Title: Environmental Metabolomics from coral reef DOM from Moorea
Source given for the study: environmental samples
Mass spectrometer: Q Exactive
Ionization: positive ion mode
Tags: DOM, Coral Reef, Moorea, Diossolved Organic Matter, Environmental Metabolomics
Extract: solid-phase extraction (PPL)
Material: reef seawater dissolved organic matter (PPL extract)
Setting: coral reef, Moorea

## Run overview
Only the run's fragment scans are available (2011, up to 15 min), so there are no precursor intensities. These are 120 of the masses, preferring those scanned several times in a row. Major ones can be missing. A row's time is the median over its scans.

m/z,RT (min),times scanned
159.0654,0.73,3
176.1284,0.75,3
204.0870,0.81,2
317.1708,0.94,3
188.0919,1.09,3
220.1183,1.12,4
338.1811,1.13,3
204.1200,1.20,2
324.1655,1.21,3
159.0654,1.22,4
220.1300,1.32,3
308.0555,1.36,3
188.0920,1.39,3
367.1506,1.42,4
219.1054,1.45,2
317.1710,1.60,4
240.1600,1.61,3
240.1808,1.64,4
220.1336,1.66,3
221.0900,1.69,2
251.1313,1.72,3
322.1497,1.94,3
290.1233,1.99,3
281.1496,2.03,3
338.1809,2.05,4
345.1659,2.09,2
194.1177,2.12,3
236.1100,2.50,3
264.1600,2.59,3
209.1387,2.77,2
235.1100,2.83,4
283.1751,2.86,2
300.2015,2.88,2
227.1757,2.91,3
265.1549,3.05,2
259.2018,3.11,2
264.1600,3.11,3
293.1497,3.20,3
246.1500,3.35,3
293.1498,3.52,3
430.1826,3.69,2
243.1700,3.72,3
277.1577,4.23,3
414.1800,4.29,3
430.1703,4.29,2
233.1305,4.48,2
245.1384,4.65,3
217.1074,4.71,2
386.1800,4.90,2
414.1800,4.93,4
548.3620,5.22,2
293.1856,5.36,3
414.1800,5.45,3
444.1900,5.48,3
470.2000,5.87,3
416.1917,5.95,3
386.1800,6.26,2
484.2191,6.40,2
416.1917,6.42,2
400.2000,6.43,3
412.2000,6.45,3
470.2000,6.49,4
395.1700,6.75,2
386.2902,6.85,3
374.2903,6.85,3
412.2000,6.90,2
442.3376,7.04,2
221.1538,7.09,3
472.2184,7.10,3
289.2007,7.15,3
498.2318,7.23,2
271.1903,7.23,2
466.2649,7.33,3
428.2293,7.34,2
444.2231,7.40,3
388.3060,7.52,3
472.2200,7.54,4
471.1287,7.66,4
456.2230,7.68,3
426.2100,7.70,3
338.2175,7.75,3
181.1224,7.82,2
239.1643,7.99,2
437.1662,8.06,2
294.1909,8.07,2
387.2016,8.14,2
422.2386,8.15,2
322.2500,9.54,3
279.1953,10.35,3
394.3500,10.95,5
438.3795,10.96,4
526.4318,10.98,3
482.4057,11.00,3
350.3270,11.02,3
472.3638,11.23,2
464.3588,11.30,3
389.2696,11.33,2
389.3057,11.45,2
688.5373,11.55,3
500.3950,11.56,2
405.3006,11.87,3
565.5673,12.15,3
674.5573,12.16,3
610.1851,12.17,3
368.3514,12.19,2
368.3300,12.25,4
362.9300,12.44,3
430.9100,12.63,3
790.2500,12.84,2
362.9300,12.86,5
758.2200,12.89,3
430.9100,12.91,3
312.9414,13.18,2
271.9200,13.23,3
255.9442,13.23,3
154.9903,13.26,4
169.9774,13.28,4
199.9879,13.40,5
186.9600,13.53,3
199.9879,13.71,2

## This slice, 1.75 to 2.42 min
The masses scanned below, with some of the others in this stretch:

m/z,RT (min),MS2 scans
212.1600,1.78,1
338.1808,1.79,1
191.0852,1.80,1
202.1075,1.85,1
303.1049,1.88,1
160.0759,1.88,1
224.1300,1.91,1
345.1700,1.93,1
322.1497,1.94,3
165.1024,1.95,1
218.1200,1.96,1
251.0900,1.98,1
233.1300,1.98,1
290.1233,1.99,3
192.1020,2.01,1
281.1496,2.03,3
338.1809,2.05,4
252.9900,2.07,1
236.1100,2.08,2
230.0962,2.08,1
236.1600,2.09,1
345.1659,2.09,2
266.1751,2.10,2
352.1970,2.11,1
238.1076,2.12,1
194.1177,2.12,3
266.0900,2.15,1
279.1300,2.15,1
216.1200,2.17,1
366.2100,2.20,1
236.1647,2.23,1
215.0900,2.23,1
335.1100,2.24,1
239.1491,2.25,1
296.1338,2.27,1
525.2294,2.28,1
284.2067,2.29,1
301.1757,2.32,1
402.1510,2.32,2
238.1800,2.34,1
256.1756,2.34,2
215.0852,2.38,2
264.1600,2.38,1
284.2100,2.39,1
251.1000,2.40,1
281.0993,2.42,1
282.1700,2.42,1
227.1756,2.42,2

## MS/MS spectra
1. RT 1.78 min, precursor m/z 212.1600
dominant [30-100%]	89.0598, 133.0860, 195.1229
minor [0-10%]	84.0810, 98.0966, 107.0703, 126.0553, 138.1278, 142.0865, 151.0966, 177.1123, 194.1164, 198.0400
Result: Small ions: 151.0966 C6H15O4+, 107.0703 C4H11O3+. No formula scored well. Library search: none.

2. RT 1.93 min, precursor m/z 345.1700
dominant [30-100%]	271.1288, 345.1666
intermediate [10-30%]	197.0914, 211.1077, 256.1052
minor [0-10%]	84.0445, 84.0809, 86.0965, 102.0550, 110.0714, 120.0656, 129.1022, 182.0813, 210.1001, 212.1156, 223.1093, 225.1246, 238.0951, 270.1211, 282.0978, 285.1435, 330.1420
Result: Small ions: 129.1022 C6H13N2O+, 120.0656 C4H10NO3+, 102.0550 C4H8NO2+, 86.0965 C5H12N+, 84.0809 C5H10N+. No formula scored well. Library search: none.

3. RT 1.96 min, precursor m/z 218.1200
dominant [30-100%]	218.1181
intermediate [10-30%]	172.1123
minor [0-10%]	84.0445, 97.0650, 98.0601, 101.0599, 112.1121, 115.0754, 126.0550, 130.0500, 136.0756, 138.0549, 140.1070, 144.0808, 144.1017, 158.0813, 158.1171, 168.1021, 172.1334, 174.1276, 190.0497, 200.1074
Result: Composition C13H16NO2+; not identified further.
Assigned peaks: 84.0445 C4H6NO+ (loss of C9H10O); 97.0650 C6H9O+ (loss of C7H7NO); 98.0601 C5H8NO+ (loss of C8H8O); 101.0599 C5H9O2+ (loss of C8H7N); 115.0754 C6H11O2+ (loss of C7H5N); 126.0550 C6H8NO2+ (loss of C7H8); 136.0756 C8H10NO+ (loss of C5H6O); 138.0549 C7H8NO2+ (loss of C6H8); 144.0808 C10H10N+ (loss of C3H6O2); 168.1021 C9H14NO2+ (loss of C4H2); 172.1123 C12H14N+ (loss of CH2O2); 174.1276 C12H16N+ (loss of CO2); 200.1074 C13H14NO+ (loss of H2O); 218.1181 precursor

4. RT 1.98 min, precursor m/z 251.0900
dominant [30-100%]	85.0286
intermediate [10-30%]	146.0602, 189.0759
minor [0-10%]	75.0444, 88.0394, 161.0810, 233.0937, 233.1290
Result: Small ions: 161.0810 C7H13O4+, 88.0394 C3H6NO2+, 85.0286 C4H5O2+. No formula scored well. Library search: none.

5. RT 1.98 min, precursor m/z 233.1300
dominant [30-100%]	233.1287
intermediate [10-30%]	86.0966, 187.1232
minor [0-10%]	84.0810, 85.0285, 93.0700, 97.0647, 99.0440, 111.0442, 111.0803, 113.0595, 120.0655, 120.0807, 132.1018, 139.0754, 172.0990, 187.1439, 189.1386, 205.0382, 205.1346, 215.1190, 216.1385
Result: Composition C13H17N2O2+; not identified further.
Assigned peaks: 84.0810 C5H10N+ (loss of C8H7NO2); 85.0285 C4H5O2+ (loss of C9H12N2); 86.0966 C5H12N+ (loss of C8H5NO2); 93.0700 C7H9+ (loss of C6H8N2O2); 97.0647 C6H9O+ (loss of C7H8N2O); 99.0440 C5H7O2+ (loss of C8H10N2); 111.0442 C6H7O2+ (loss of C7H10N2); 111.0803 C7H11O+ (loss of C6H6N2O); 113.0595 C6H9O2+ (loss of C7H8N2); 120.0807 C8H10N+ (loss of C5H7NO2); 139.0754 C8H11O2+ (loss of C5H6N2); 187.1232 C12H15N2+ (loss of CH2O2); 189.1386 C12H17N2+ (loss of CO2); 205.1346 C12H17N2O+ (loss of CO); 215.1190 C13H15N2O+ (loss of H2O); 233.1287 precursor

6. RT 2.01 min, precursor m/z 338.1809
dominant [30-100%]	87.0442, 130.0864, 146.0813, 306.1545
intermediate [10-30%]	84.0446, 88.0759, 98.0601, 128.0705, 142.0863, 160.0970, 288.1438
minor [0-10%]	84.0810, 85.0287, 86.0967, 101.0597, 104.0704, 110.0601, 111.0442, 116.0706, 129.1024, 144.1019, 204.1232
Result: Likely formula C14H27NO8 ([M+H]+, ion C14H28NO8+). Likely class: Organooxygen compounds.
Assigned peaks: 84.0446 C4H6NO+; 84.0810 C5H10N+; 85.0287 C4H5O2+; 86.0967 C5H12N+; 87.0442 C4H7O2+; 88.0759 C4H10NO+; 98.0601 C5H8NO+; 101.0597 C5H9O2+; 104.0704 C4H10NO2+; 110.0601 C6H8NO+; 111.0442 C6H7O2+; 116.0706 C5H10NO2+; 128.0705 C6H10NO2+; 130.0864 C6H12NO2+; 142.0863 C7H12NO2+ (loss of C7H16O6); 144.1019 C7H14NO2+ (loss of C7H14O6); 146.0813 C6H12NO3+ (loss of C8H16O5); 160.0970 C7H14NO3+ (loss of C7H14O5); 204.1232 C9H18NO4+ (loss of C5H10O4); 288.1438 C13H22NO6+; 306.1545 C13H24NO7+ (loss of CH4O)

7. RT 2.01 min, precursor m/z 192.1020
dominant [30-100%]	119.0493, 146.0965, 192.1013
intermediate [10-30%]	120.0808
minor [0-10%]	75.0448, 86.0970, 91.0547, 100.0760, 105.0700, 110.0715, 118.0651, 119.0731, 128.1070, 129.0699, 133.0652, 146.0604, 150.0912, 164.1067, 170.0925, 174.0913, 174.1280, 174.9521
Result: Composition C11H14NO2+; not identified further.
Assigned peaks: 105.0700 C8H9+ (loss of C3H5NO2); 118.0651 C8H8N+ (loss of C3H6O2); 119.0493 C8H7O+ (loss of C3H7NO); 119.0731 C8H9N+•; 120.0808 C8H10N+ (loss of C3H4O2); 146.0965 C10H12N+ (loss of CH2O2); 174.0913 C11H12NO+ (loss of H2O); 192.1013 precursor

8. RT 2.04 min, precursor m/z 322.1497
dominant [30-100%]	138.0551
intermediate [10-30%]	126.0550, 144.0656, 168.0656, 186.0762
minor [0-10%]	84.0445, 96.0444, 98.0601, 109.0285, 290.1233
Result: Likely formula C13H23NO8 ([M+H]+, ion C13H24NO8+).
Assigned peaks: 84.0445 C4H6NO+; 96.0444 C5H6NO+; 98.0601 C5H8NO+; 126.0550 C6H8NO2+ (loss of C7H16O6); 138.0551 C7H8NO2+; 144.0656 C6H10NO3+ (loss of C7H14O5); 168.0656 C8H10NO3+; 186.0762 C8H12NO4+ (loss of C5H12O4); 290.1233 C12H20NO7+ (loss of CH4O)

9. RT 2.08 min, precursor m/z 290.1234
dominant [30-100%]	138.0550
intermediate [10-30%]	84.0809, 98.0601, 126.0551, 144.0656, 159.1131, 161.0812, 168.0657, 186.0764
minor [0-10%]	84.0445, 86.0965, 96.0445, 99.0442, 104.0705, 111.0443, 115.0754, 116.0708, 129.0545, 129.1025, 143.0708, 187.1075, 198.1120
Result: Composition C12H20NO7+; not identified further.
Assigned peaks: 84.0445 C4H6NO+; 84.0809 C5H10N+; 86.0965 C5H12N+; 96.0445 C5H6NO+ (loss of C7H14O6); 98.0601 C5H8NO+ (loss of C7H12O6); 99.0442 C5H7O2+ (loss of C7H13NO5); 104.0705 C4H10NO2+ (loss of C8H10O5); 111.0443 C6H7O2+ (loss of C6H13NO5); 115.0754 C6H11O2+ (loss of C6H9NO5); 116.0708 C5H10NO2+ (loss of C7H10O5); 126.0551 C6H8NO2+ (loss of C6H12O5); 129.0545 C6H9O3+ (loss of C6H11NO4); 138.0550 C7H8NO2+ (loss of C5H12O5); 143.0708 C7H11O3+ (loss of C5H9NO4); 144.0656 C6H10NO3+ (loss of C6H10O4); 161.0812 C7H13O4+ (loss of C5H7NO3); 168.0657 C8H10NO3+ (loss of C4H10O4); 186.0764 C8H12NO4+ (loss of C4H8O3)

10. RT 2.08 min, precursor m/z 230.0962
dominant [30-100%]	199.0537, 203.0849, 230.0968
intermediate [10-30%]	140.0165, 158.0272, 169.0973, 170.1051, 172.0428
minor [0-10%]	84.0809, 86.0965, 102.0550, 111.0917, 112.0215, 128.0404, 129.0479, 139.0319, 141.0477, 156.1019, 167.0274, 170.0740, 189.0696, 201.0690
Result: Best ion formula, uncertain: C9H16N3O2S+. This scan alone may not settle the call.
Assigned peaks: 84.0809 C5H10N+ (loss of C4H6N2O2S); 86.0965 C5H12N+ (loss of C4H4N2O2S); 102.0550 C4H8NO2+ (loss of C5H8N2S); 111.0917 C6H11N2+ (loss of C3H5NO2S); 112.0215 C5H6NS+ (loss of C4H10N2O2); 129.0479 C5H9N2S+ (loss of C4H7NO2); 139.0319 C6H7N2S+ (loss of C3H9NO2); 140.0165 C6H6NOS+ (loss of C3H10N2O); 141.0477 C6H9N2S+ (loss of C3H7NO2); 156.1019 C8H14NO2+ (loss of CH2N2S); 158.0272 C6H8NO2S+ (loss of C3H8N2); 167.0274 C7H7N2OS+; 169.0973 C8H13N2O2+ (loss of CH3NS); 170.0740 C7H12N3S+ (loss of C2H4O2); 172.0428 C7H10NO2S+ (loss of C2H6N2); 189.0696 C7H13N2O2S+ (loss of C2H3N); 199.0537 C8H11N2O2S+ (loss of CH5N); 201.0690 C8H13N2O2S+ (loss of CH3N); 203.0849 C8H15N2O2S+ (loss of HCN); 230.0968 precursor

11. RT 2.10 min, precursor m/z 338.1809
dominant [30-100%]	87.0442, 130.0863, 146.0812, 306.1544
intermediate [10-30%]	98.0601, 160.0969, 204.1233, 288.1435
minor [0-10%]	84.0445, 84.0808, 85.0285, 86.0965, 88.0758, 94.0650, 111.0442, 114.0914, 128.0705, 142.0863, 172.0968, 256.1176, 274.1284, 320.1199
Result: Likely formula C14H27NO8 ([M+H]+, ion C14H28NO8+).
Assigned peaks: 84.0445 C4H6NO+; 84.0808 C5H10N+; 85.0285 C4H5O2+; 86.0965 C5H12N+; 87.0442 C4H7O2+; 88.0758 C4H10NO+; 94.0650 C6H8N+; 98.0601 C5H8NO+; 111.0442 C6H7O2+; 114.0914 C6H12NO+; 128.0705 C6H10NO2+; 130.0863 C6H12NO2+; 142.0863 C7H12NO2+ (loss of C7H16O6); 146.0812 C6H12NO3+ (loss of C8H16O5); 160.0969 C7H14NO3+ (loss of C7H14O5); 172.0968 C8H14NO3+ (loss of C6H14O5); 204.1233 C9H18NO4+ (loss of C5H10O4); 256.1176 C12H18NO5+; 274.1284 C12H20NO6+; 288.1435 C13H22NO6+; 306.1544 C13H24NO7+ (loss of CH4O)

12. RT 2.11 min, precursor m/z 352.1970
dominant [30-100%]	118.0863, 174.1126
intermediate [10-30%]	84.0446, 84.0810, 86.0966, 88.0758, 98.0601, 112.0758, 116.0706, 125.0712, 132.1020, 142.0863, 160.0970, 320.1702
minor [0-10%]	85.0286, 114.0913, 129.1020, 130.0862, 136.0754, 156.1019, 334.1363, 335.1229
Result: Likely formula C15H29NO8 ([M+H]+, ion C15H30NO8+).
Assigned peaks: 84.0446 C4H6NO+; 84.0810 C5H10N+; 85.0286 C4H5O2+; 86.0966 C5H12N+; 88.0758 C4H10NO+; 98.0601 C5H8NO+; 112.0758 C6H10NO+; 114.0913 C6H12NO+; 116.0706 C5H10NO2+; 118.0863 C5H12NO2+; 130.0862 C6H12NO2+; 132.1020 C6H14NO2+; 136.0754 C8H10NO+; 142.0863 C7H12NO2+; 156.1019 C8H14NO2+ (loss of C7H16O6); 160.0970 C7H14NO3+ (loss of C8H16O5); 174.1126 C8H16NO3+ (loss of C7H14O5); 320.1702 C14H26NO7+ (loss of CH4O)

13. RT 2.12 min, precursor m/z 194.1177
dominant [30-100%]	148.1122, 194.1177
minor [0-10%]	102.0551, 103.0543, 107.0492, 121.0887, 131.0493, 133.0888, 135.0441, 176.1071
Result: Likely formula C11H15NO2 ([M+H]+, ion C11H16NO2+).
Assigned peaks: 103.0543 C8H7+ (loss of C3H9NO2); 107.0492 C7H7O+ (loss of C4H9NO); 131.0493 C9H7O+; 135.0441 C8H7O2+ (loss of C3H9N); 148.1122 C10H14N+ (loss of CH2O2); 176.1071 C11H14NO+ (loss of H2O); 194.1177 precursor
Chance of each structure for C11H15NO2 [M+H]+: 35% N,N-Dimethyl-phenylalanine, CN(C)C(Cc1ccccc1)C(=O)O; 65% none of these

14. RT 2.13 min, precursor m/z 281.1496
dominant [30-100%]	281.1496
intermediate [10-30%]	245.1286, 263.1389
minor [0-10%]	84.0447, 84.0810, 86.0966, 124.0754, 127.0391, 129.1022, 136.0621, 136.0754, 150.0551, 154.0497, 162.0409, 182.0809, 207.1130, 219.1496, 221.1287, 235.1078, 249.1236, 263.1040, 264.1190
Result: Composition C14H21N2O4+; not identified further.
Assigned peaks: 84.0447 C4H6NO+ (loss of C10H15NO3); 84.0810 C5H10N+ (loss of C9H11NO4); 86.0966 C5H12N+ (loss of C9H9NO4); 129.1022 C6H13N2O+ (loss of C8H8O3); 150.0551 C8H8NO2+ (loss of C6H13NO2); 182.0809 C9H12NO3+ (loss of C5H9NO); 221.1287 C12H17N2O2+ (loss of C2H4O2); 235.1078 C12H15N2O3+ (loss of C2H6O); 245.1286 C14H17N2O2+ (loss of 2 H2O); 263.1389 C14H19N2O3+ (loss of H2O); 281.1496 precursor
Chance of each structure for C14H20N2O4 [M+H]+: 16% NCCCC(NC(Cc1ccccc1)C(=O)O)C(=O)O; 9% 2,5-bis(propylamino)terephthalic acid, CCCNc1cc(C(=O)O)c(NCCC)cc1C(=O)O; 75% none of these

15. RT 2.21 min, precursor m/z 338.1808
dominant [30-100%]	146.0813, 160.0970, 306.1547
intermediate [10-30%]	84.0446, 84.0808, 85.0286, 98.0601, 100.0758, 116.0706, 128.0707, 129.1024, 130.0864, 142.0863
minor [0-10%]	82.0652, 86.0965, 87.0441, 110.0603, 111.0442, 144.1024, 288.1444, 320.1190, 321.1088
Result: Likely formula C14H27NO8 ([M+H]+, ion C14H28NO8+). Likely class: Organooxygen compounds.
Assigned peaks: 82.0652 C5H8N+; 84.0446 C4H6NO+; 84.0808 C5H10N+; 85.0286 C4H5O2+; 86.0965 C5H12N+; 87.0441 C4H7O2+; 98.0601 C5H8NO+; 100.0758 C5H10NO+; 110.0603 C6H8NO+; 111.0442 C6H7O2+; 116.0706 C5H10NO2+; 128.0707 C6H10NO2+; 130.0864 C6H12NO2+; 142.0863 C7H12NO2+ (loss of C7H16O6); 144.1024 C7H14NO2+ (loss of C7H14O6); 146.0813 C6H12NO3+ (loss of C8H16O5); 160.0970 C7H14NO3+ (loss of C7H14O5); 288.1444 C13H22NO6+; 306.1547 C13H24NO7+ (loss of CH4O)

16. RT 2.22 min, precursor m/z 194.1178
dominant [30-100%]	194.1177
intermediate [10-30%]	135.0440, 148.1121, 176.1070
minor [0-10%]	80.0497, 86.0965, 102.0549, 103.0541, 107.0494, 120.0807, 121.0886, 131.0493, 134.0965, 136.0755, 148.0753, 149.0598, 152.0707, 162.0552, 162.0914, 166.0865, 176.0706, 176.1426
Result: Likely formula C11H15NO2 ([M+H]+, ion C11H16NO2+).
Assigned peaks: 80.0497 C5H6N+ (loss of C6H10O2); 86.0965 C5H12N+ (loss of C6H4O2); 103.0541 C8H7+ (loss of C3H9NO2); 107.0494 C7H7O+ (loss of C4H9NO); 120.0807 C8H10N+ (loss of C3H6O2); 121.0886 C8H11N+•; 131.0493 C9H7O+; 134.0965 C9H12N+ (loss of C2H4O2); 135.0440 C8H7O2+ (loss of C3H9N); 148.0753 C9H10NO+ (loss of C2H6O); 148.1121 C10H14N+ (loss of CH2O2); 149.0598 C9H9O2+ (loss of C2H7N); 152.0707 C8H10NO2+ (loss of C3H6); 162.0914 C10H12NO+ (loss of CH4O); 166.0865 C9H12NO2+ (loss of C2H4); 176.1070 C11H14NO+ (loss of H2O); 194.1177 precursor
Chance of each structure for C11H15NO2 [M+H]+: 35% N,N-Dimethyl-phenylalanine, CN(C)C(Cc1ccccc1)C(=O)O; 65% none of these

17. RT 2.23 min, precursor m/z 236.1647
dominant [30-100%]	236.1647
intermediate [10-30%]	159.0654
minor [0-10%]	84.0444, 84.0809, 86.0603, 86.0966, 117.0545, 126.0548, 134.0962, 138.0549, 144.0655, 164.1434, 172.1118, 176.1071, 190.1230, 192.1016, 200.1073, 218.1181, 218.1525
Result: Best ion formula, uncertain: C14H22NO2+.

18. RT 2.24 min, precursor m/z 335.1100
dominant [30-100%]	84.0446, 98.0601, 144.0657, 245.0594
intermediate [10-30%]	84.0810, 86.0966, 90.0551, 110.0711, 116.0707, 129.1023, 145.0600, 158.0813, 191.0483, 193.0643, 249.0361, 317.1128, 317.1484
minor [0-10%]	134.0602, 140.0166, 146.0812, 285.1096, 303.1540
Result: Small ions: 158.0813 C7H12NO3+, 146.0812 C6H12NO3+, 144.0657 C6H10NO3+, 129.1023 C6H13N2O+, 116.0707 C5H10NO2+, 110.0711 C5H8N3+, 98.0601 C5H8NO+, 90.0551 C3H8NO2+, 86.0966 C5H12N+, 84.0810 C5H10N+, 84.0446 C4H6NO+. Tentative formulas, best first: C13H23N2O4S2+, score 0.16; C13H15N6O5+, score 0.14. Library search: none.

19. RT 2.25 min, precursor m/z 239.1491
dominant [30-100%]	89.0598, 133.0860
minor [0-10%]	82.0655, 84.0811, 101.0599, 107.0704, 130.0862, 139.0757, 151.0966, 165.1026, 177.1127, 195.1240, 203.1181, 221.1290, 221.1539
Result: Composition C10H23O6+; not identified further. May be an in-source fragment.
Assigned peaks: 89.0598 C4H9O2+ (loss of C6H14O4); 133.0860 C6H13O3+ (loss of C4H10O3); 177.1127 C8H17O4+ (loss of C2H6O2)

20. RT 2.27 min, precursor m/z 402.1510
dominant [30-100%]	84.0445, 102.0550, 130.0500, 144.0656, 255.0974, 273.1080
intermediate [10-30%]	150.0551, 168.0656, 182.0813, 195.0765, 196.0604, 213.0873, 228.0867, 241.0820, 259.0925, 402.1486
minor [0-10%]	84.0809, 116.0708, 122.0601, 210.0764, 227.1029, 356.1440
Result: Composition C16H24N3O9+; not identified further.
Assigned peaks: 84.0445 C4H6NO+; 84.0809 C5H10N+; 102.0550 C4H8NO2+; 116.0708 C5H10NO2+; 122.0601 C7H8NO+; 130.0500 C5H8NO3+; 144.0656 C6H10NO3+; 150.0551 C8H8NO2+; 168.0656 C8H10NO3+; 182.0813 C9H12NO3+; 195.0765 C9H11N2O3+; 196.0604 C9H10NO4+; 210.0764 C10H12NO4+ (loss of C6H12N2O5); 213.0873 C9H13N2O4+ (loss of C7H11NO5); 227.1029 C10H15N2O4+ (loss of C6H9NO5); 228.0867 C10H14NO5+ (loss of C6H10N2O4); 241.0820 C10H13N2O5+ (loss of C6H11NO4); 255.0974 C11H15N2O5+ (loss of C5H9NO4); 259.0925 C10H15N2O6+ (loss of C6H9NO3); 273.1080 C11H17N2O6+ (loss of C5H7NO3); 402.1486 precursor

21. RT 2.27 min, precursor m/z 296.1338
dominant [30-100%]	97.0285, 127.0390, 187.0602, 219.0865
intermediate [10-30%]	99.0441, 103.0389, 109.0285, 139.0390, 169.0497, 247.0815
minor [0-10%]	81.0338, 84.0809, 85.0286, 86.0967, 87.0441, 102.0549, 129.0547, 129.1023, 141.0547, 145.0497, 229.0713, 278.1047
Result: Likely formula C11H18O8 ([M+NH4]+, ion C11H22NO8+).
Assigned peaks: 81.0338 C5H5O+; 85.0286 C4H5O2+; 87.0441 C4H7O2+; 97.0285 C5H5O2+; 99.0441 C5H7O2+ (loss of C6H15NO6); 103.0389 C4H7O3+ (loss of C7H15NO5); 109.0285 C6H5O2+; 127.0390 C6H7O3+; 129.0547 C6H9O3+ (loss of C5H13NO5); 139.0390 C7H7O3+; 141.0547 C7H9O3+; 145.0497 C6H9O4+ (loss of C5H13NO4); 169.0497 C8H9O4+; 187.0602 C8H11O5+; 219.0865 C9H15O6+ (loss of C2H7NO2); 229.0713 C10H13O6+; 247.0815 C10H15O7+

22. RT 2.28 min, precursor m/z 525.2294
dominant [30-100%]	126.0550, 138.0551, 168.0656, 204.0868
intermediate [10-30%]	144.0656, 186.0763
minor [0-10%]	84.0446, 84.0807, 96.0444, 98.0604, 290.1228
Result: Likely formula C21H36N2O13 ([M+H]+, ion C21H37N2O13+).
Assigned peaks: 84.0446 C4H6NO+; 84.0807 C5H10N+; 98.0604 C5H8NO+; 126.0550 C6H8NO2+; 138.0551 C7H8NO2+; 144.0656 C6H10NO3+; 168.0656 C8H10NO3+; 186.0763 C8H12NO4+; 204.0868 C8H14NO5+; 290.1228 C12H20NO7+

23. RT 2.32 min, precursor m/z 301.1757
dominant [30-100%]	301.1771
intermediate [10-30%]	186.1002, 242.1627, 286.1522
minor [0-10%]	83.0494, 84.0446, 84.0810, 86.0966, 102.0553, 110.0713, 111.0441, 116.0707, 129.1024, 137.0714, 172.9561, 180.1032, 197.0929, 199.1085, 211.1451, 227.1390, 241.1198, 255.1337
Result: Composition C14H25N2O5+; not identified further.
Assigned peaks: 83.0494 C5H7O+; 84.0446 C4H6NO+; 84.0810 C5H10N+; 86.0966 C5H12N+; 102.0553 C4H8NO2+ (loss of C10H17NO3); 111.0441 C6H7O2+ (loss of C8H18N2O3); 116.0707 C5H10NO2+ (loss of C9H15NO3); 129.1024 C6H13N2O+ (loss of C8H12O4); 137.0714 C7H9N2O+ (loss of C7H16O4); 197.0929 C9H13N2O3+ (loss of C5H12O2); 199.1085 C9H15N2O3+ (loss of C5H10O2); 211.1451 C11H19N2O2+ (loss of C3H6O3); 227.1390 C11H19N2O3+ (loss of C3H6O2); 255.1337 C12H19N2O4+ (loss of C2H6O); 286.1522 C13H22N2O5+•; 301.1771 precursor

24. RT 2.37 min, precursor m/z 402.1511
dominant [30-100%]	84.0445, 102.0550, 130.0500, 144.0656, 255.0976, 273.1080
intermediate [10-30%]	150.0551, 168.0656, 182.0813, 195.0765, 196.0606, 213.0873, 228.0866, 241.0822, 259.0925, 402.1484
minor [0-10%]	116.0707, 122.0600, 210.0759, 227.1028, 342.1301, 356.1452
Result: Composition C16H24N3O9+; not identified further. Likely class: Carboxylic acids and derivatives.
Assigned peaks: 84.0445 C4H6NO+; 102.0550 C4H8NO2+; 116.0707 C5H10NO2+; 122.0600 C7H8NO+; 130.0500 C5H8NO3+; 144.0656 C6H10NO3+; 150.0551 C8H8NO2+; 168.0656 C8H10NO3+; 182.0813 C9H12NO3+; 195.0765 C9H11N2O3+; 196.0606 C9H10NO4+; 210.0759 C10H12NO4+ (loss of C6H12N2O5); 213.0873 C9H13N2O4+ (loss of C7H11NO5); 227.1028 C10H15N2O4+ (loss of C6H9NO5); 228.0866 C10H14NO5+ (loss of C6H10N2O4); 241.0822 C10H13N2O5+ (loss of C6H11NO4); 255.0976 C11H15N2O5+ (loss of C5H9NO4); 259.0925 C10H15N2O6+ (loss of C6H9NO3); 273.1080 C11H17N2O6+ (loss of C5H7NO3); 342.1301 C14H20N3O7+ (loss of C2H4O2); 356.1452 C15H22N3O7+ (loss of CH2O2); 402.1484 precursor

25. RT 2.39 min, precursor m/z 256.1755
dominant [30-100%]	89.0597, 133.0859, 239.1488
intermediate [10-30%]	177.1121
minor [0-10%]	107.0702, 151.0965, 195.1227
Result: [M+NH4]+ of C10H22O6: pentaethylene glycol, OCCOCCOCCOCCOCCO.
Assigned peaks: 89.0597 C4H9O2+; 133.0859 C6H13O3+; 151.0965 C6H15O4+ (loss of C4H11NO2); 177.1121 C8H17O4+; 195.1227 C8H19O5+ (loss of C2H7NO); 239.1488 C10H23O6+ (loss of NH3)
Chance of each structure for C10H22O6 [M+NH4]+: 91% pentaethylene glycol, OCCOCCOCCOCCOCCO; 9% none of these

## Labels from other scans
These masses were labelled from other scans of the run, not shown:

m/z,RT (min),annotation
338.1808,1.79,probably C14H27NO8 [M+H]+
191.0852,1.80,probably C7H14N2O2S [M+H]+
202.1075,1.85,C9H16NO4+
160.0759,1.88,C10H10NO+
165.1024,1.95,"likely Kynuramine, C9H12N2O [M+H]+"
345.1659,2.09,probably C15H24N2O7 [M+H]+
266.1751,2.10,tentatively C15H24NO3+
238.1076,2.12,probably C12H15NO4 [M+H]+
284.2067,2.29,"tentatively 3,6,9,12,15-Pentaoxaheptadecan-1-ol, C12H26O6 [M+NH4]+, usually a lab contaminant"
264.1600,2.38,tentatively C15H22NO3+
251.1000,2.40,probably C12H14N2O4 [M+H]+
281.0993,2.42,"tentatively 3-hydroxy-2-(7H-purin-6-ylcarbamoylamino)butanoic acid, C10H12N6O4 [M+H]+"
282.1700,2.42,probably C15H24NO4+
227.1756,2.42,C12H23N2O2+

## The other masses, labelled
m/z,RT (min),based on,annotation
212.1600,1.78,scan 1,unlabelled
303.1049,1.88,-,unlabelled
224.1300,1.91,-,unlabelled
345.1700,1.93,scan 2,unlabelled
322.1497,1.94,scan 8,probably C13H23NO8 [M+H]+
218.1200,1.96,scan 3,C13H16NO2+
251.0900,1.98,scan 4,unlabelled
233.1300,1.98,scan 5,C13H17N2O2+
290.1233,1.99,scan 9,C12H20NO7+
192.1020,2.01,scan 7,C11H14NO2+
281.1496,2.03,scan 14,C14H21N2O4+
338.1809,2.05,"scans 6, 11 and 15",probably C14H27NO8 [M+H]+
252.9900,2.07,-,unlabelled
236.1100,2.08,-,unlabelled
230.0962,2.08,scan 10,tentatively C9H16N3O2S+
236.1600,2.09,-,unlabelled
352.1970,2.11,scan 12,probably C15H29NO8 [M+H]+
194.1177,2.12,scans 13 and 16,probably C11H15NO2 [M+H]+
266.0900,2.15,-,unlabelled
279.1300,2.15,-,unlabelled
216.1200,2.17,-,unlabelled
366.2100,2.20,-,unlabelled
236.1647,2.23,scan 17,tentatively C14H22NO2+
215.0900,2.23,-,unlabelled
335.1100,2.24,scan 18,unlabelled
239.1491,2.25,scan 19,C10H23O6+
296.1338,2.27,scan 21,probably C11H18O8 [M+NH4]+
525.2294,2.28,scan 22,probably C21H36N2O13 [M+H]+
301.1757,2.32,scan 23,C14H25N2O5+
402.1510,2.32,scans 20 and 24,C16H24N3O9+
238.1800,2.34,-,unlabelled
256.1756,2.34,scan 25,"pentaethylene glycol, C10H22O6 [M+NH4]+, usually a lab contaminant"
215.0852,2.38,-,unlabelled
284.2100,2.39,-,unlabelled